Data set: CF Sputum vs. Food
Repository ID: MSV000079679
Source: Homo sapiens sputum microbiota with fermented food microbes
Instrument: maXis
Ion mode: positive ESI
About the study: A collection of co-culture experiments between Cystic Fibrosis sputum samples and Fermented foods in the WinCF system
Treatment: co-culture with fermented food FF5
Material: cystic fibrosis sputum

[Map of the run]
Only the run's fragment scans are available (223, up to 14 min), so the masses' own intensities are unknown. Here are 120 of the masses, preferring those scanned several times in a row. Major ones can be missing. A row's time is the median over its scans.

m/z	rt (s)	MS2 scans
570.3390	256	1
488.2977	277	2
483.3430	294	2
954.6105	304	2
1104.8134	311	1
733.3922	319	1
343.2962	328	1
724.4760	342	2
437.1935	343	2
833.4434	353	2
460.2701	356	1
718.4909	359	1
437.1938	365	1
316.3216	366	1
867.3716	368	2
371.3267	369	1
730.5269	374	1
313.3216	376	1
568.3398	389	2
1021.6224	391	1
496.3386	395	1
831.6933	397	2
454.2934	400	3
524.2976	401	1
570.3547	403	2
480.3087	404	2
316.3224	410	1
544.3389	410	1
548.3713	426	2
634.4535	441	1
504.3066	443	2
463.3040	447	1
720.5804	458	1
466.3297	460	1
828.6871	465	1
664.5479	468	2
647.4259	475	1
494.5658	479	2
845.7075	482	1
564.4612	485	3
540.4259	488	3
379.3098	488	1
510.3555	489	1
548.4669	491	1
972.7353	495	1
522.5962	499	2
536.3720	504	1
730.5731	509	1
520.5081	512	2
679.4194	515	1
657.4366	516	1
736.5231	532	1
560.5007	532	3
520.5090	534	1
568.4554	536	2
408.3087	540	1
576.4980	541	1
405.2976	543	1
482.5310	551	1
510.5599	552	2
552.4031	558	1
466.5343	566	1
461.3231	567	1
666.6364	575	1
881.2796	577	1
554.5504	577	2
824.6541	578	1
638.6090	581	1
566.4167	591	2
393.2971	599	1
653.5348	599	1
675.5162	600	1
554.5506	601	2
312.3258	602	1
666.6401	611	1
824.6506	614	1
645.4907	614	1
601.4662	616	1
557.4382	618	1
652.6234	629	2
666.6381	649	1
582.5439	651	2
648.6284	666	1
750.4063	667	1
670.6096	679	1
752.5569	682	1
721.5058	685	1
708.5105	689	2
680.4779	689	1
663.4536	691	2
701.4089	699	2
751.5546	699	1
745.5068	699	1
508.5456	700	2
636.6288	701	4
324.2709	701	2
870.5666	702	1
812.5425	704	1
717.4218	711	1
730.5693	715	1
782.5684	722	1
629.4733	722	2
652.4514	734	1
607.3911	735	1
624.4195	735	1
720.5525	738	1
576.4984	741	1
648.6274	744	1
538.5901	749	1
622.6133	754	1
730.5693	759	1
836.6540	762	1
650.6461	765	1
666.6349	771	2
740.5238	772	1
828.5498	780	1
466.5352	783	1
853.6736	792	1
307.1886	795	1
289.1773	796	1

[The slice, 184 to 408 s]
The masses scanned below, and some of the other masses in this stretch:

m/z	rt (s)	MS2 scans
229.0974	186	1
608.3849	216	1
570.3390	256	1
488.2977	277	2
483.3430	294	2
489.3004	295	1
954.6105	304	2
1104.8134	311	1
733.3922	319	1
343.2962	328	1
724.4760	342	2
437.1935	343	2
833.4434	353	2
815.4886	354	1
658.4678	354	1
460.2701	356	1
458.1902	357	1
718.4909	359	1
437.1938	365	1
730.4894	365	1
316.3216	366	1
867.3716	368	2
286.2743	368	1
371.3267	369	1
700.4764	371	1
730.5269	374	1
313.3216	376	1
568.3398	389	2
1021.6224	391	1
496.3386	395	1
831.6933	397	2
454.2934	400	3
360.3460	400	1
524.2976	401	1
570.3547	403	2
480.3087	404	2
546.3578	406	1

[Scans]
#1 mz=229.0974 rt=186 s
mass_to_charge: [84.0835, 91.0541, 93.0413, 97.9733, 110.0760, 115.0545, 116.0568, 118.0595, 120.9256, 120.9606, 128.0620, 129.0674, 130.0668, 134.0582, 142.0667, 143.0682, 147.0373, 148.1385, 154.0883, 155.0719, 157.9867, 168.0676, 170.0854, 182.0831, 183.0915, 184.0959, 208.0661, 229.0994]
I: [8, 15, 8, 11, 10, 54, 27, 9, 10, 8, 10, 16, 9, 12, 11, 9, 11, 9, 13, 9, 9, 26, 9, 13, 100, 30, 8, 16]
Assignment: Composition C13H13N2O2+; not identified further. Confidence 0.93.
Peak formulas, by exact mass:
- 91.0541 = C7H7+
- 115.0545 = C9H7+
- 128.0620 = C10H8+•
- 168.0676 = C11H8N2+•
- 183.0915 = C12H11N2+ loss of CH2O2
- 229.0994 = precursor

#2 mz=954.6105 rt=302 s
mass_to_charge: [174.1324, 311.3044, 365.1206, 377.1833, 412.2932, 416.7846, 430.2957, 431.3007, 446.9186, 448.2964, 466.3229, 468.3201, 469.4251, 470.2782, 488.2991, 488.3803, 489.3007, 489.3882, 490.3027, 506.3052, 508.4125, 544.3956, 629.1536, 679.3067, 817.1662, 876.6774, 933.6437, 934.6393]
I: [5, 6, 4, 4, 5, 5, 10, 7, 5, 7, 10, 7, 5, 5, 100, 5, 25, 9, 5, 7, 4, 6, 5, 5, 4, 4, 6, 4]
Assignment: Tentative composition C52H86N2NaO12+. The selected precursor is its M+1 isotope peak. Confidence 0.82.

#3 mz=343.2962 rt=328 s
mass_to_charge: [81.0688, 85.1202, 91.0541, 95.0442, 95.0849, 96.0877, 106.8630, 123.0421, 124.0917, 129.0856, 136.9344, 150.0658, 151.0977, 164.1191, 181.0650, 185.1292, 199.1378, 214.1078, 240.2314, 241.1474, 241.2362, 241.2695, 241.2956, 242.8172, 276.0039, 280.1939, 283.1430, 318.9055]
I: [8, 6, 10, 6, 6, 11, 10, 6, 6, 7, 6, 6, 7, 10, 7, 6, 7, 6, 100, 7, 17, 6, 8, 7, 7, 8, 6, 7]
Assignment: Composition C19H39N2O3+; not identified further. Confidence 0.98.
Peak formulas, by exact mass:
- 91.0541 = C7H7+
- 95.0849 = C7H11+
- 185.1292 = C9H17N2O2+
- 240.2314 = C15H30NO+

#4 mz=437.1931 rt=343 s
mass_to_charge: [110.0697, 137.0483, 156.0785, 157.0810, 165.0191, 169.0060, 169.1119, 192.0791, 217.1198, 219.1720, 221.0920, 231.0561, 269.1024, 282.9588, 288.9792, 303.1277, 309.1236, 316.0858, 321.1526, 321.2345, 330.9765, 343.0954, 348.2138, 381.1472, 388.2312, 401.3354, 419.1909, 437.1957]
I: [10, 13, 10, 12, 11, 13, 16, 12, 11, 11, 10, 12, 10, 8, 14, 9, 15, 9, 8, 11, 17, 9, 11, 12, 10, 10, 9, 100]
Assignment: Tentative composition C24H30NaO6+. A better scan would help confirm this.

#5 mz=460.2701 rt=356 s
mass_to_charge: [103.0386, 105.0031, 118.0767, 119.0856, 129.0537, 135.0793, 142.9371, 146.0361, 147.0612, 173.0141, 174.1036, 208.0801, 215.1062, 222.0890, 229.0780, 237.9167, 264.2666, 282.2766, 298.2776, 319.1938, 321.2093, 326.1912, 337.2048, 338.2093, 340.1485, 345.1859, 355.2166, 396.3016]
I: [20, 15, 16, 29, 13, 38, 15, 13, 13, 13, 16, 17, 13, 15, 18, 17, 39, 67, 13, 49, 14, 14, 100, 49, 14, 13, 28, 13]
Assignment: Tentative composition C26H38NO6+. A better scan would help confirm this.

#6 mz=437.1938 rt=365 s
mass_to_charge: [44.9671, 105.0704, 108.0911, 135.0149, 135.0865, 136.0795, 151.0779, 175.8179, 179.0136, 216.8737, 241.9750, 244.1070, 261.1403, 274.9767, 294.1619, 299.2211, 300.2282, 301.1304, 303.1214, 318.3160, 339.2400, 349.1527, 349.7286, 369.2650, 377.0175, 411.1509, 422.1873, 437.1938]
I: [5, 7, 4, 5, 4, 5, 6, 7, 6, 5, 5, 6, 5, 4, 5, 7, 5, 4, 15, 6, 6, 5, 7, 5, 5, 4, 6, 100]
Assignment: Tentative composition C24H30NaO6+.

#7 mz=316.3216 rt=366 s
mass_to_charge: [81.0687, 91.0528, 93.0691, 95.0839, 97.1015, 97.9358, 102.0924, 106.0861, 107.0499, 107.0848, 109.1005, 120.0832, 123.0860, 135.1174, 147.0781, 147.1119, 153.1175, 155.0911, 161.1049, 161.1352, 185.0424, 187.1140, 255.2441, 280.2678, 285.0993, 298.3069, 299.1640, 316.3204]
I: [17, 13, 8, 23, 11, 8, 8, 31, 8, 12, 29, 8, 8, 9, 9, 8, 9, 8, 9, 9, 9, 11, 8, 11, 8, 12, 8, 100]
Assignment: Tentative composition C19H42NO2+.

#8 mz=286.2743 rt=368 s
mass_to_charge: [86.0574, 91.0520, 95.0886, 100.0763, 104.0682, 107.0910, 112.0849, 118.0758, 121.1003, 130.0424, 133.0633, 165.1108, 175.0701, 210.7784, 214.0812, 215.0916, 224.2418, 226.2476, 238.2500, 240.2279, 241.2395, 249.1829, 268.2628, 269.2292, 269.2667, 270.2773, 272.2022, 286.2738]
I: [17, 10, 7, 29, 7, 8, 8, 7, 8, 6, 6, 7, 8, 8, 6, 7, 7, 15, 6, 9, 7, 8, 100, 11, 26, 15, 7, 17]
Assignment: Composition C17H36NO2+; not identified further. Confidence 0.99.
Peak formulas, by exact mass:
- 100.0763 = C5H10NO+
- 268.2628 = C17H34NO+ loss of H2O
- 286.2738 = precursor

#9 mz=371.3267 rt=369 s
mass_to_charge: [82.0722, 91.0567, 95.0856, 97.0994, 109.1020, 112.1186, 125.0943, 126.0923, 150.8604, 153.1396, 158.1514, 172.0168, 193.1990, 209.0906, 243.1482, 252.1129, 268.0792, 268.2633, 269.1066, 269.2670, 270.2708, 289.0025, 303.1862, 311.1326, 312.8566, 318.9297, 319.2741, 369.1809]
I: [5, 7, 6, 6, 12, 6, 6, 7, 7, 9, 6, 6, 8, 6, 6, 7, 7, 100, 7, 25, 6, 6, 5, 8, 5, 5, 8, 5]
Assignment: Composition C21H43N2O3+; not identified further. Confidence 0.97.
Peak formulas, by exact mass:
- 95.0856 = C7H11+
- 109.1020 = C8H13+
- 126.0923 = C7H12NO+
- 153.1396 = C9H17N2+
- 268.2633 = C17H34NO+
- 319.2741 = C20H35N2O+

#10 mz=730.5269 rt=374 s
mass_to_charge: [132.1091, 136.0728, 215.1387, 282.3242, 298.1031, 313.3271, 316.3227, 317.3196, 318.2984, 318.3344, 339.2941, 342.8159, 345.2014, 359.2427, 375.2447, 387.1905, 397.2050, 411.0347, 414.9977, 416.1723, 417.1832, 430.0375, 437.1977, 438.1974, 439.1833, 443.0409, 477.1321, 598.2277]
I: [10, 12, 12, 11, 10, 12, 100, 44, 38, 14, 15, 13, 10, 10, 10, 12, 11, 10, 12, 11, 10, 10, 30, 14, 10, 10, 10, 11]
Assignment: Tentative composition C44H68N5O4+. Confidence 0.52.
Peak formulas, by exact mass:
- 136.0728 = C3H10N3O3+
- 215.1387 = C10H19N2O3+
- 316.3227 = C19H42NO2+
- 317.3196 = C23H41+
- 339.2941 = C24H37N+•
- 375.2447 = C25H31N2O+
- 387.1905 = C19H25N5O4+•
- 397.2050 = C27H27NO2+•
- 416.1723 = C25H24N2O4+•
- 417.1832 = C25H25N2O4+
Candidates for C44H67N5O4 [M+H]+, with the chance of each:
- Ibrexafungerp, CC(C)C(C)C1(C)CCC2(C)C3CCC4C5(COCC4(C)C(OCC(C)(N)C(C)(C)C)C(n4ncnc4-c4ccncc4)C5)C3=CCC2(C)C1C(=O)O (46%)
- not listed (54%)

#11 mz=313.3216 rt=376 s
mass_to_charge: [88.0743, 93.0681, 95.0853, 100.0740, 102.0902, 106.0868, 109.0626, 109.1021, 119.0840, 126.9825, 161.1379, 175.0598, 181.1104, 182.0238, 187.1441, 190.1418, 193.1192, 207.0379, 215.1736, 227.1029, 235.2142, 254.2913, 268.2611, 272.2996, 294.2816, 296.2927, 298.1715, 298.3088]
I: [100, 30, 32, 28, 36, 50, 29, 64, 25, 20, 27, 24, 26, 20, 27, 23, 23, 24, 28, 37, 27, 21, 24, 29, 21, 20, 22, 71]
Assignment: Small ions: 109.1021 C8H13+, 106.0868 C4H12NO2+, 95.0853 C7H11+. No formula scored well. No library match.

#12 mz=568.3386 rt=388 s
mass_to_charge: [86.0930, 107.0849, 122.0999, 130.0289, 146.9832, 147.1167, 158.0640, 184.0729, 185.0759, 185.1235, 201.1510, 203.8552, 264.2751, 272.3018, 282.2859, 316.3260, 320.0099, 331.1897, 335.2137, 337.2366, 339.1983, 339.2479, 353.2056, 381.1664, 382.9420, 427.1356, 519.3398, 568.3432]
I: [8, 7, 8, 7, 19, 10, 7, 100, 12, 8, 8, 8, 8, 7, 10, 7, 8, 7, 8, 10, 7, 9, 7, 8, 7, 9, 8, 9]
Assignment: A weak lead: LPC 22:6, C30H50NO7P, [M+H]+. Confidence 0.57.
Peak formulas, by exact mass:
- 107.0849 = C8H11+
- 147.1167 = C11H15+
- 337.2366 = C20H33O4+
- 568.3432 = precursor

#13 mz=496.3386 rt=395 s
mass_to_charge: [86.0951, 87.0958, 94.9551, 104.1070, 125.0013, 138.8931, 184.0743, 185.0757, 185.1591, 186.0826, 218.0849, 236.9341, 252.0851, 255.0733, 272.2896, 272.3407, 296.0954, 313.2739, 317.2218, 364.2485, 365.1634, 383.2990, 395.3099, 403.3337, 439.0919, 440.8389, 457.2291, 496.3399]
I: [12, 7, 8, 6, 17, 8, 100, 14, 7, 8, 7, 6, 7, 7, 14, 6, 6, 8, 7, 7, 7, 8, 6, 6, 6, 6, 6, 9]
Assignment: Fragments are those of a lysophosphatidylcholine. Mass fits LPC 16:0, C24H50NO7P, as [M+H]+. The spectrum gives chain length, not branching or attachment site.
Peak formulas, by exact mass:
- 104.1070 = C5H14NO+
- 313.2739 = C19H37O3+
- 364.2485 = C21H34NO4+
- 403.3337 = C23H48O3P+ loss of CH3NO4
- 496.3399 = precursor

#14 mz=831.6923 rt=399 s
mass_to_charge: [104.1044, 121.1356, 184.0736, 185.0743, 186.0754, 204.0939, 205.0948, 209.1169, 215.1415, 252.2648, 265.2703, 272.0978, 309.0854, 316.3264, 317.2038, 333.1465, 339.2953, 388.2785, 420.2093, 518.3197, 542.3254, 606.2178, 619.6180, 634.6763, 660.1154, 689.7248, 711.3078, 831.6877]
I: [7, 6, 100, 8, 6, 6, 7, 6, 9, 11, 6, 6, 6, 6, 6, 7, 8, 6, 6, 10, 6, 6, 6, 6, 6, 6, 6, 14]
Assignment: A weak lead: SM 42:0;O4, C47H97N2O8P, [M+H-H2O]+. A better scan would help confirm this. Confidence 0.67.
Peak formulas, by exact mass:
- 209.1169 = C12H17O3+
- 619.6180 = C45H79+
- 831.6877 = precursor

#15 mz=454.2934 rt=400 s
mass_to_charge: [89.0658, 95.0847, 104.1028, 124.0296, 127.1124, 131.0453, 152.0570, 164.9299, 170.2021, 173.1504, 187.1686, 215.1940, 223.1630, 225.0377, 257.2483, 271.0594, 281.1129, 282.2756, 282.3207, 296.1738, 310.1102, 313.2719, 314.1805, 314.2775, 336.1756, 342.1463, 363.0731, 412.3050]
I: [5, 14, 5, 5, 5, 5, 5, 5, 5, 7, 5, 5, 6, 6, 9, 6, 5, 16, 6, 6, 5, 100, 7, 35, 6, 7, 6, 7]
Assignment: Fragments are those of a lysophosphatidylethanolamine. Mass fits LPE 16:0, C21H44NO7P, as [M+H]+.
Peak formulas, by exact mass:
- 127.1124 = C8H15O+
- 187.1686 = C11H23O2+
- 257.2483 = C16H33O2+

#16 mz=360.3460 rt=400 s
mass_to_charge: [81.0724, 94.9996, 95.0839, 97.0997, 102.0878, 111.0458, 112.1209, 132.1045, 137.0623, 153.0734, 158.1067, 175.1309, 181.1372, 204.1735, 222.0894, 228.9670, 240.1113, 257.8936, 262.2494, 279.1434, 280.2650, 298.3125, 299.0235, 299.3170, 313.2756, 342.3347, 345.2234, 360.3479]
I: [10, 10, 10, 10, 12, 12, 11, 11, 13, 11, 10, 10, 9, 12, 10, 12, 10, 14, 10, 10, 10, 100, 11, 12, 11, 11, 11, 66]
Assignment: Composition C21H46NO3+; not identified further. A better scan would help confirm this.

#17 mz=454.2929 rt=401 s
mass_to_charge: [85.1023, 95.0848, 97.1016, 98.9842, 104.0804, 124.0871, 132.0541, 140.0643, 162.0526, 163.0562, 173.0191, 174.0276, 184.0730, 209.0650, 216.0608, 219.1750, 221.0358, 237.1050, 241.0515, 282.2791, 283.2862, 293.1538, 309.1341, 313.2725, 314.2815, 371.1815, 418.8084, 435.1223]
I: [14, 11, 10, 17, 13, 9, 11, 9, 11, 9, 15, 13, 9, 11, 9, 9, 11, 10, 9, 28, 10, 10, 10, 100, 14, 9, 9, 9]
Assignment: Composition C21H45NO7P+; not identified further.

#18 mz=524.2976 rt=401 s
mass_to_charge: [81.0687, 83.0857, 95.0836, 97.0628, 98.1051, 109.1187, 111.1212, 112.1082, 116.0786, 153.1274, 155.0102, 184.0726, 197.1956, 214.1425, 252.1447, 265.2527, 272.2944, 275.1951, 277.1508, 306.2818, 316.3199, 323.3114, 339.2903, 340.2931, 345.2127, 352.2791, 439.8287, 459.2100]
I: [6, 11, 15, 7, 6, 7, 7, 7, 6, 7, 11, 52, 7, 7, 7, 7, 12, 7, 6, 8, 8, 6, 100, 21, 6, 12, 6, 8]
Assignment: Likely formula C24H46NO9P ([M+H]+, ion C24H47NO9P+). Confidence 0.80.
Peak formulas, by exact mass:
- 83.0857 = C6H11+
- 153.1274 = C10H17O+
- 155.0102 = C3H8O5P+
- 252.1447 = C10H22NO6+
- 265.2527 = C18H33O+
- 272.2944 = C17H38NO+
- 316.3199 = C19H42NO2+
- 339.2903 = C21H39O3+

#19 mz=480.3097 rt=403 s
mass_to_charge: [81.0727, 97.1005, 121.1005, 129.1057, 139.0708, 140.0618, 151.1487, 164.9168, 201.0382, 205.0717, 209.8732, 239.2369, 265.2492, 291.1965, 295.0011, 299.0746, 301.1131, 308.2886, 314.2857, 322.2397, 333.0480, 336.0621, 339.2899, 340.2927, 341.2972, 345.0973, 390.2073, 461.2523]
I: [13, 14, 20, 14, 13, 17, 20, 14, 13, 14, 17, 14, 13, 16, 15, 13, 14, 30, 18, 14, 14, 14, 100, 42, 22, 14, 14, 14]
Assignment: Lipid: LPE 18:1 (C23H46NO7P, [M+H]+). Double-bond position and branching are not determined.
Peak formulas, by exact mass:
- 97.1005 = C7H13+
- 121.1005 = C9H13+
- 151.1487 = C11H19+
- 239.2369 = C16H31O+
- 314.2857 = C22H36N+
- 339.2899 = C21H39O3+

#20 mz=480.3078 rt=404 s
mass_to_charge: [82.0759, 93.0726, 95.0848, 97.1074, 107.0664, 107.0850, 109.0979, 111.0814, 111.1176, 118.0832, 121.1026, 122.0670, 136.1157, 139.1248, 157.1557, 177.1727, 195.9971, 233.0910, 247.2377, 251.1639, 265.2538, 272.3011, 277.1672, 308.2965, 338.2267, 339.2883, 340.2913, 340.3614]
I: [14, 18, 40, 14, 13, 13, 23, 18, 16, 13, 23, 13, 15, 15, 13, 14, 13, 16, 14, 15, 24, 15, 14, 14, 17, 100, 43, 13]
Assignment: Composition C23H47NO7P+; not identified further.

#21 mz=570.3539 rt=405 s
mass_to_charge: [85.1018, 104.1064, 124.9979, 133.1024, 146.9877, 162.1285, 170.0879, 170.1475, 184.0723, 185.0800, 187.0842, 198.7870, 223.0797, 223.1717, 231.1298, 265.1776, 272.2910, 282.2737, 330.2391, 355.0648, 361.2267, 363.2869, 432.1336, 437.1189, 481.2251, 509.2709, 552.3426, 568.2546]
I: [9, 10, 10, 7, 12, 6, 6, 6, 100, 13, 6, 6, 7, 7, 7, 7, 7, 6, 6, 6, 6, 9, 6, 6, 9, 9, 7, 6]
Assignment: Level 3: LPC 22:5 | C30H52NO7P | [M+H]+.
Peak formulas, by exact mass:
- 85.1018 = C6H13+
- 104.1064 = C5H14NO+
- 133.1024 = C10H13+
- 162.1285 = C11H16N+

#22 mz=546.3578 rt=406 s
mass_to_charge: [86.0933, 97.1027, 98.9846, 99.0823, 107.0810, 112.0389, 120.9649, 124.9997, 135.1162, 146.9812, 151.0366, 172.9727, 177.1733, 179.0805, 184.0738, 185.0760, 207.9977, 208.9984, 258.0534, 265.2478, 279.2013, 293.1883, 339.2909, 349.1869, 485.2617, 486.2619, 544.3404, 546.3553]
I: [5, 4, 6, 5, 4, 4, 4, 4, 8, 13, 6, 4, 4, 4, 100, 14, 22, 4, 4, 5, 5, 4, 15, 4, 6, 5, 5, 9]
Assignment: Tentative composition C28H53NO7P+. Confidence 0.57. Likely class: Glycerophospholipids.
Peak formulas, by exact mass:
- 98.9846 = H4O4P+
- 112.0389 = C5H6NO2+
- 124.9997 = C2H6O4P+
- 135.1162 = C10H15+
- 293.1883 = C14H30O4P+
- 339.2909 = C21H39O3+
- 546.3553 = precursor

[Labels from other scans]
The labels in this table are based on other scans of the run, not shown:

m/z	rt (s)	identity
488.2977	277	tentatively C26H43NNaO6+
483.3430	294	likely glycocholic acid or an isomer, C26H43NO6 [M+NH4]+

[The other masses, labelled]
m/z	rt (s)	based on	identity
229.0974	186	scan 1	C13H13N2O2+
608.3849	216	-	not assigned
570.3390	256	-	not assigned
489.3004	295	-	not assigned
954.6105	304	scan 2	perhaps an isotope peak of C52H86N2NaO12+
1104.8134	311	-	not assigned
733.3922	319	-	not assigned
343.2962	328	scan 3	C19H39N2O3+
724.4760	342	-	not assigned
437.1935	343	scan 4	tentatively C24H30NaO6+
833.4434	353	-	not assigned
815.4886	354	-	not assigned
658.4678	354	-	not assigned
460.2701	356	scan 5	tentatively C26H38NO6+
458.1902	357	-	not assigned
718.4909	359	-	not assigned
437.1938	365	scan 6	tentatively C24H30NaO6+
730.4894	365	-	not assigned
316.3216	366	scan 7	tentatively C19H42NO2+
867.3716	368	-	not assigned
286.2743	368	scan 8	C17H36NO2+
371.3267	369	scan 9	C21H43N2O3+
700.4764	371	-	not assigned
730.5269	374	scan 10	tentatively C44H68N5O4+
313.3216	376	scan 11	not assigned
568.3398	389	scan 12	tentatively LPC 22:6, C30H50NO7P [M+H]+
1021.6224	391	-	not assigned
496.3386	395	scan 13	LPC 16:0, C24H50NO7P [M+H]+
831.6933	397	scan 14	tentatively SM 42:0;O4, C47H97N2O8P [M+H-H2O]+
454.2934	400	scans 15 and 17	LPE 16:0, C21H44NO7P [M+H]+
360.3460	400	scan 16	probably C21H46NO3+
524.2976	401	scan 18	probably C24H46NO9P [M+H]+
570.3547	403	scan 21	LPC 22:5, C30H52NO7P [M+H]+
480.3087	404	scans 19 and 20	LPE 18:1, C23H46NO7P [M+H]+
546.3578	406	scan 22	tentatively C28H53NO7P+